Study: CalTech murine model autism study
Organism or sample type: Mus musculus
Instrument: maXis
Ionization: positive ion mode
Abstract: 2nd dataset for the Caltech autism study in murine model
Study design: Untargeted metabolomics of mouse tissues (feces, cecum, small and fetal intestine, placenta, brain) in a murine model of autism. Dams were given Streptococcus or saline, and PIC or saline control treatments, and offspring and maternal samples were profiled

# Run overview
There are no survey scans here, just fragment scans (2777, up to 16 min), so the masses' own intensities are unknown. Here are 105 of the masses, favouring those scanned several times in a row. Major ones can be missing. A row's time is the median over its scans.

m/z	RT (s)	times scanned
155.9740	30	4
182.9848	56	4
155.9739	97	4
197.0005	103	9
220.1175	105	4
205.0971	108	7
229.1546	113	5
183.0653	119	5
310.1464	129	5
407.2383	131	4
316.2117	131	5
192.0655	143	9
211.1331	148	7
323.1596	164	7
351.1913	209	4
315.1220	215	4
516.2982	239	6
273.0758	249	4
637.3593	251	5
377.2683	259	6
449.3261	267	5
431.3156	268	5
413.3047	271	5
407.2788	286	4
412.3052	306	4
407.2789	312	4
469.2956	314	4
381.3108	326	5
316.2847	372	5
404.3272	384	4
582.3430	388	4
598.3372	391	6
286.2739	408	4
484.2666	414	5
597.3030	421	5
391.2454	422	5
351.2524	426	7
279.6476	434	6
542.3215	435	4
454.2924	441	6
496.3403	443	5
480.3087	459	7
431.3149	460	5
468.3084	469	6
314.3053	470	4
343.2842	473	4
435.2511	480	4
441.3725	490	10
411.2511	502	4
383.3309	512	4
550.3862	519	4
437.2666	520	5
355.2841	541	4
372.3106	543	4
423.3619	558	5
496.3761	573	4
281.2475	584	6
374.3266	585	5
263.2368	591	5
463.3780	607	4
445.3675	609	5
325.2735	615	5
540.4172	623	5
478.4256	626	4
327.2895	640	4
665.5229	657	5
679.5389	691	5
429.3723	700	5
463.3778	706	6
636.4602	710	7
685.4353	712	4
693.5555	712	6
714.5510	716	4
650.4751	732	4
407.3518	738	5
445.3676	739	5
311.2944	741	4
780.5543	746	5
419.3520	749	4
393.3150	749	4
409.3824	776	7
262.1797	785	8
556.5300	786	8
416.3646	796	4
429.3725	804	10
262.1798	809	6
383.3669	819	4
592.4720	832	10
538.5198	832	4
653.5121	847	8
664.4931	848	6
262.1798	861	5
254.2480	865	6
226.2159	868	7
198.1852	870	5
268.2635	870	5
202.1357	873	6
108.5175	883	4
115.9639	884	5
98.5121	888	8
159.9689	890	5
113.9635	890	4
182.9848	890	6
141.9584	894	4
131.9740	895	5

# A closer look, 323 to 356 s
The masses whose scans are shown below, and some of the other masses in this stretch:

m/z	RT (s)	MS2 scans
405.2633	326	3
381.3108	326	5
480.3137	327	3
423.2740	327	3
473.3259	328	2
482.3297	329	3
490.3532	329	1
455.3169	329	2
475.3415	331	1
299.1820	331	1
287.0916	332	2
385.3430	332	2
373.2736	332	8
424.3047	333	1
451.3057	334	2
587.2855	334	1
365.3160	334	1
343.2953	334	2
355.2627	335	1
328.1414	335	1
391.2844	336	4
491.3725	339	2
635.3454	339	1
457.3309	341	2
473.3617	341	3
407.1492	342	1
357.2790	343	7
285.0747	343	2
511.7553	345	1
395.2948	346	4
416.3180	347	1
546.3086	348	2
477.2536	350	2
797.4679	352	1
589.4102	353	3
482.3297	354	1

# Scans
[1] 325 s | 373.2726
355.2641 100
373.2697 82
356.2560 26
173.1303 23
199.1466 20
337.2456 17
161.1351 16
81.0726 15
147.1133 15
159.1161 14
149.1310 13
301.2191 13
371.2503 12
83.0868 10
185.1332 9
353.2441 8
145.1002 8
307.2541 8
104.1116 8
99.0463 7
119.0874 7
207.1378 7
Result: Low-mass fragments fit 147.1133 C6H15N2O2+. Tentative formulas, best first: C24H37O3+ 0.40. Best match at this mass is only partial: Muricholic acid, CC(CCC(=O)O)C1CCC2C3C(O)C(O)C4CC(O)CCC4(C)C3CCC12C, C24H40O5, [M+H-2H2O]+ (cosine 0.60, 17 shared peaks).

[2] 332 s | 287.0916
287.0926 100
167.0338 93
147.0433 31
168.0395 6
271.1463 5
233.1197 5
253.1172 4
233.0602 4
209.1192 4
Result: [M+H]+ of C16H14O5; a weak lead is COc1cc(O)cc2c1C(=O)CC(c1ccc(O)cc1)O2 or something close to it. A better scan would help confirm this.
Peak formulas, by exact mass: 287.0926: precursor; 233.0602: C16H9O2+ (3 H2O lost); 167.0338: C8H7O4+; 147.0433: C9H7O2+
Candidates for C16H14O5 [M+H]+, with the chance of each: COc1cc(O)cc2c1C(=O)CC(c1ccc(O)cc1)O2 (17%); Sakuranetin, COc1cc(O)c2c(c1)OC(c1ccc(O)cc1)CC2=O (6%); COc1cc(O)cc2c1OC(c1ccc(O)cc1)CC2=O (5%); Poriol, Cc1c(O)cc2c(c1O)C(=O)CC(c1ccc(O)cc1)O2 (4%); COc1cc(O)c2c(c1)C(=O)CC(c1ccc(O)cc1)O2 (3%); not listed (65%)

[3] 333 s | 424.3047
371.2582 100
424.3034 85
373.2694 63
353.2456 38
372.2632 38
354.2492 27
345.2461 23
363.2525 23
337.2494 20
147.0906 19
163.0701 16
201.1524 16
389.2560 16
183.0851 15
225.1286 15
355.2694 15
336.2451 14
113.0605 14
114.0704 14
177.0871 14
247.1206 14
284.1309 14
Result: [M+NH4]+ of C24H38O5; a weak lead is 3-Dehydrocholic acid, CC(CCC(=O)O)C1CCC2C3C(O)CC4CC(=O)CCC4(C)C3CC(O)C12C or something close to it.

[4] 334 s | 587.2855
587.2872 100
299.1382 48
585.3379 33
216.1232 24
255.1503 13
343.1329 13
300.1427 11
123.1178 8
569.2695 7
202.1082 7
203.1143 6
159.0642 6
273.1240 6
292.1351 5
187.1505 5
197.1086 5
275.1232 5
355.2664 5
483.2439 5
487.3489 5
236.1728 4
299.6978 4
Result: Best ion formula, uncertain: C33H39N4O6+. The call may need more than this one scan.
Peak formulas, by exact mass: 587.2872: precursor; 343.1329: C23H19O3+; 299.1382: C17H19N2O3+; 275.1232: C11H19N2O6+; 273.1240: C15H17N2O3+; 216.1232: C10H18NO4+; 203.1143: C7H15N4O3+; 202.1082: C9H16NO4+; 159.0642: C7H11O4+
Candidates for C33H38N4O6 [M+H]+, with the chance of each: C=CC1=C(C)C(Cc2[nH]c(C=c3[nH]c(=CC4=NC(=O)C(C)C4=CC)c(C)c3CCC(=O)O)c(CCC(=O)O)c2C)NC1=O (22%); not listed (78%)

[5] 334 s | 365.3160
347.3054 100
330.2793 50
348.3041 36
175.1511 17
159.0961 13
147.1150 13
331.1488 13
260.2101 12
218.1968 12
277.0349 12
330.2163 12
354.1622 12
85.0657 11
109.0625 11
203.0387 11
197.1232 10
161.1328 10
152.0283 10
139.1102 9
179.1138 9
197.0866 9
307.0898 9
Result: Ion formula C22H41N2O2+; adduct and structure open.

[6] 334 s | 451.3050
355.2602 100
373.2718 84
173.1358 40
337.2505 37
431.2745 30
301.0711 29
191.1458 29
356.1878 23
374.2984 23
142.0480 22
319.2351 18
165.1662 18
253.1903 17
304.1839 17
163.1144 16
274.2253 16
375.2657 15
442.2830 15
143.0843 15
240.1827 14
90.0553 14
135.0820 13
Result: Best ion formula, uncertain: C26H43O6+. Some main peaks are unassigned, so the spectrum may be mixed.

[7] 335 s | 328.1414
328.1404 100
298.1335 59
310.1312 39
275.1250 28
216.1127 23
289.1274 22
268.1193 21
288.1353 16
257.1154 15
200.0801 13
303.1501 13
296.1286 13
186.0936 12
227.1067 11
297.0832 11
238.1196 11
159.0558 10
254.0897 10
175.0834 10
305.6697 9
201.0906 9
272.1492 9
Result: Precursor loses H2O to 310.1312, C2H4O2 to 268.1193.

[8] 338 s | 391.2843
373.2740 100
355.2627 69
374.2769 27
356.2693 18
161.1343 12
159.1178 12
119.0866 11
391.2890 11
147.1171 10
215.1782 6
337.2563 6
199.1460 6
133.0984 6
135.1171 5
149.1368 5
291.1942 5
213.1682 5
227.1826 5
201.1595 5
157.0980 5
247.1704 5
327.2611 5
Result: Ion formula C24H39O4+; adduct and structure open. A better scan would help confirm this.
Peak formulas, by exact mass: 373.2740: C24H37O3+ (H2O lost); 355.2627: C24H35O2+ (2 H2O lost); 291.1942: C18H27O3+; 147.1171: C11H15+; 135.1171: C10H15+

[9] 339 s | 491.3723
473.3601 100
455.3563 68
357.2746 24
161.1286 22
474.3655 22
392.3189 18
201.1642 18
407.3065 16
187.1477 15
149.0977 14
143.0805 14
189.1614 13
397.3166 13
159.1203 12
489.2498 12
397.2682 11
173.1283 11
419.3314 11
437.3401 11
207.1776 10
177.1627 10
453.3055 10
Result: Ion formula C30H51O5+; adduct and structure open.

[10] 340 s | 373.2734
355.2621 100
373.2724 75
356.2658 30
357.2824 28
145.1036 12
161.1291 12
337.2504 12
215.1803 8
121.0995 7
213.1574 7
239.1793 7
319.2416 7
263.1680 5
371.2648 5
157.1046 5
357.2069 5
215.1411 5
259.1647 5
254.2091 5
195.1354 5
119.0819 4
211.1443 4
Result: Ion formula C24H37O3+; adduct and structure open. Likely class: Steroids and steroid derivatives.
Peak formulas, by exact mass: 373.2724: precursor; 355.2621: C24H35O2+ (H2O lost); 319.2416: C24H31+ (3 H2O lost); 239.1793: C18H23+

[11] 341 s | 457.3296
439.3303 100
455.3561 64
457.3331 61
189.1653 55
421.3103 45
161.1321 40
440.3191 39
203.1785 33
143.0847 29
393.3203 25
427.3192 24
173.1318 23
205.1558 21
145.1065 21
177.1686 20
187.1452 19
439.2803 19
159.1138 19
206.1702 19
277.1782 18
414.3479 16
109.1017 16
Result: Best ion formula, uncertain: C29H45O4+. A better scan would help confirm this. Some main peaks are unassigned, so the spectrum may be mixed.

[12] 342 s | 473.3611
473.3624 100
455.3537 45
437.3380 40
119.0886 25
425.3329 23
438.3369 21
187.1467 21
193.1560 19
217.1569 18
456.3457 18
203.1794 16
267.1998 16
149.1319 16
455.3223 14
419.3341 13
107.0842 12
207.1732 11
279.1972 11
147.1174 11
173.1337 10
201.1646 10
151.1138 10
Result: Best ion formula, uncertain: C30H49O4+.

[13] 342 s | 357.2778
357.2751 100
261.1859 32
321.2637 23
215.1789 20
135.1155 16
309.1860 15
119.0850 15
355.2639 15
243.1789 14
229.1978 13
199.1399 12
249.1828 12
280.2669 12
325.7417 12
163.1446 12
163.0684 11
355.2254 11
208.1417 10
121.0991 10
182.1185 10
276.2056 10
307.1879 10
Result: Low-mass fragments fit 119.0850 C9H11+.

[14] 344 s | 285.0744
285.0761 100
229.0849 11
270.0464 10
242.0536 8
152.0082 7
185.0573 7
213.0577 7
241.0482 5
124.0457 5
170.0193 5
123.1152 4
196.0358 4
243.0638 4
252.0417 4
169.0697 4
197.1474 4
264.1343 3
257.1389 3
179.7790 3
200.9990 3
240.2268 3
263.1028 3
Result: Ion formula C16H13O5+; adduct and structure open. A better scan would help confirm this.

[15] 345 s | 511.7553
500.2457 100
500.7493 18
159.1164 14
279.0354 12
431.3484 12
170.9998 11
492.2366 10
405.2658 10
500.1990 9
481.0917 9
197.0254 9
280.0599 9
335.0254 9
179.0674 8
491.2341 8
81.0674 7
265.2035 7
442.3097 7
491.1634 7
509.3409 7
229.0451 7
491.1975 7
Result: Low-mass fragments fit 159.1164 C12H15+.

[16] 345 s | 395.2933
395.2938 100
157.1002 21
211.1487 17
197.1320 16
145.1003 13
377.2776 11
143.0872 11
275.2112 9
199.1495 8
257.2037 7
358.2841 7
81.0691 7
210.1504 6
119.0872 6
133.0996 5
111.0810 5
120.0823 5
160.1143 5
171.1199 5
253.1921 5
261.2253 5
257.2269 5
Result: Low-mass fragments fit 111.0810 C7H11O+.

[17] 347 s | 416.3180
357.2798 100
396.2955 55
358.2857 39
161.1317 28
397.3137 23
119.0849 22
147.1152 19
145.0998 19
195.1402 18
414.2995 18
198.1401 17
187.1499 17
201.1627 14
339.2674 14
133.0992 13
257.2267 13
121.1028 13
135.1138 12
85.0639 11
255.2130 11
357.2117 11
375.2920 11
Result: Low-mass fragments fit 119.0849 C9H11+.

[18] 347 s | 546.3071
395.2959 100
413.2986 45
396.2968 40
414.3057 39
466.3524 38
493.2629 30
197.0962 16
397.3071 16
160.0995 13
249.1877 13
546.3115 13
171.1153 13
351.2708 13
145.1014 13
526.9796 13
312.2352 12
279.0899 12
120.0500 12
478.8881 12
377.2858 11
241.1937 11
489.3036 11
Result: Best ion formula, uncertain: C27H48NO8S+. A better scan would help confirm this.

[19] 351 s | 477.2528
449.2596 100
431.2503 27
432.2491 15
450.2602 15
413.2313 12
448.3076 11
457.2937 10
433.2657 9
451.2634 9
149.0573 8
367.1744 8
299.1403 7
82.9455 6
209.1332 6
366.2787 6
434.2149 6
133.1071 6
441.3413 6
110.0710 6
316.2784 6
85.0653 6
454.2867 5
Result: Low-mass fragments fit 110.0710 C5H8N3+, 85.0653 C5H9O+.

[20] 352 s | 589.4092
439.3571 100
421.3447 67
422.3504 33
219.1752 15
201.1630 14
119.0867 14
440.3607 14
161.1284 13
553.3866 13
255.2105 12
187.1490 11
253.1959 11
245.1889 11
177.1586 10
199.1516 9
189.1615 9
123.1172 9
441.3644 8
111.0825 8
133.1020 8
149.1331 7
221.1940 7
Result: Likely formula C35H56O7 ([M+H]+, ion C35H57O7+).
Peak formulas, by exact mass: 553.3866: C35H53O5+ (2 H2O lost); 439.3571: C30H47O2+; 421.3447: C30H45O+; 255.2105: C19H27+; 253.1959: C19H25+; 245.1889: C17H25O+; 219.1752: C15H23O+; 201.1630: C15H21+; 187.1490: C14H19+; 149.1331: C11H17+; 133.1020: C10H13+; 123.1172: C9H15+

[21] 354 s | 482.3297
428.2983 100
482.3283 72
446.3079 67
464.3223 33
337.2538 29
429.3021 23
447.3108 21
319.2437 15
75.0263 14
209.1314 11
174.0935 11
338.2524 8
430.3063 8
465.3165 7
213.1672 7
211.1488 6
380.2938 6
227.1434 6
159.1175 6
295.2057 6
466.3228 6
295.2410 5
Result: [M+H]+ of C27H47NO4S; a weak lead is CSCCNC(=O)CCC(C)C1CCC2C3C(O)CC4CC(O)CCC4(C)C3CC(O)C12C or something close to it. Likely class: Steroids and steroid derivatives.
Peak formulas, by exact mass: 482.3283: precursor; 446.3079: C27H44NO2S+ (2 H2O lost); 428.2983: C27H42NOS+ (3 H2O lost); 380.2938: C26H38NO+; 338.2524: C20H36NOS+; 227.1434: C16H19O+; 213.1672: C13H25S+; 211.1488: C16H19+; 159.1175: C12H15+; 75.0263: C3H7S+
Candidates for C27H47NO4S [M+H]+, with the chance of each: CSCCNC(=O)CCC(C)C1CCC2C3C(O)CC4CC(O)CCC4(C)C3CC(O)C12C (41%); CSCCNC(=O)CCC(C)C1CCC2C3C(O)C(O)C4CC(O)CCC4(C)C3CCC12C (12%); not listed (47%)

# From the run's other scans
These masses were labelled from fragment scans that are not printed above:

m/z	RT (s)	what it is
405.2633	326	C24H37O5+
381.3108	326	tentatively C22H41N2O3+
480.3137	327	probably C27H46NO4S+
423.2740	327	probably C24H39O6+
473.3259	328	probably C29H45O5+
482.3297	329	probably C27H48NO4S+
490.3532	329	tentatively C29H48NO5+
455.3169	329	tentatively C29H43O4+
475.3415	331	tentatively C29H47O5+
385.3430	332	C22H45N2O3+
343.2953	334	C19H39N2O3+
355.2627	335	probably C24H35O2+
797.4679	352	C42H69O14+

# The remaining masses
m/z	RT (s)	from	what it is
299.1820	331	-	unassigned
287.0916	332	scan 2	tentatively COc1cc(O)cc2c1C(=O)CC(c1ccc(O)cc1)O2 or an isomer, C16H14O5 [M+H]+
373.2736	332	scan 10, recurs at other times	C24H37O3+ (perhaps background, or a peak's tail)
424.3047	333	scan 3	tentatively 3-Dehydrocholic acid or an isomer, C24H38O5 [M+NH4]+
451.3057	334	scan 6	tentatively C26H43O6+ (the spectrum may be mixed)
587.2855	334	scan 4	tentatively C33H39N4O6+
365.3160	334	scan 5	probably C22H41N2O2+
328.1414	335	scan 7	unassigned
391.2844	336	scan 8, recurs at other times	probably C24H39O4+ (perhaps background, or a peak's tail)
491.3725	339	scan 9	probably C30H51O5+
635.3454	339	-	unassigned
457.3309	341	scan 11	tentatively C29H45O4+ (the spectrum may be mixed)
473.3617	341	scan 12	tentatively C30H49O4+
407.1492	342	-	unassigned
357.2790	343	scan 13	unassigned
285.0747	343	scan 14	probably C16H13O5+
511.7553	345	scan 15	unassigned
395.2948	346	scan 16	unassigned
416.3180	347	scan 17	unassigned
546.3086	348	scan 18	tentatively C27H48NO8S+
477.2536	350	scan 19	unassigned
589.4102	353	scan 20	probably C35H56O7 [M+H]+
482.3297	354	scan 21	tentatively CSCCNC(=O)CCC(C)C1CCC2C3C(O)CC4CC(O)CCC4(C)C3CC(O)C12C or an isomer, C27H47NO4S [M+H]+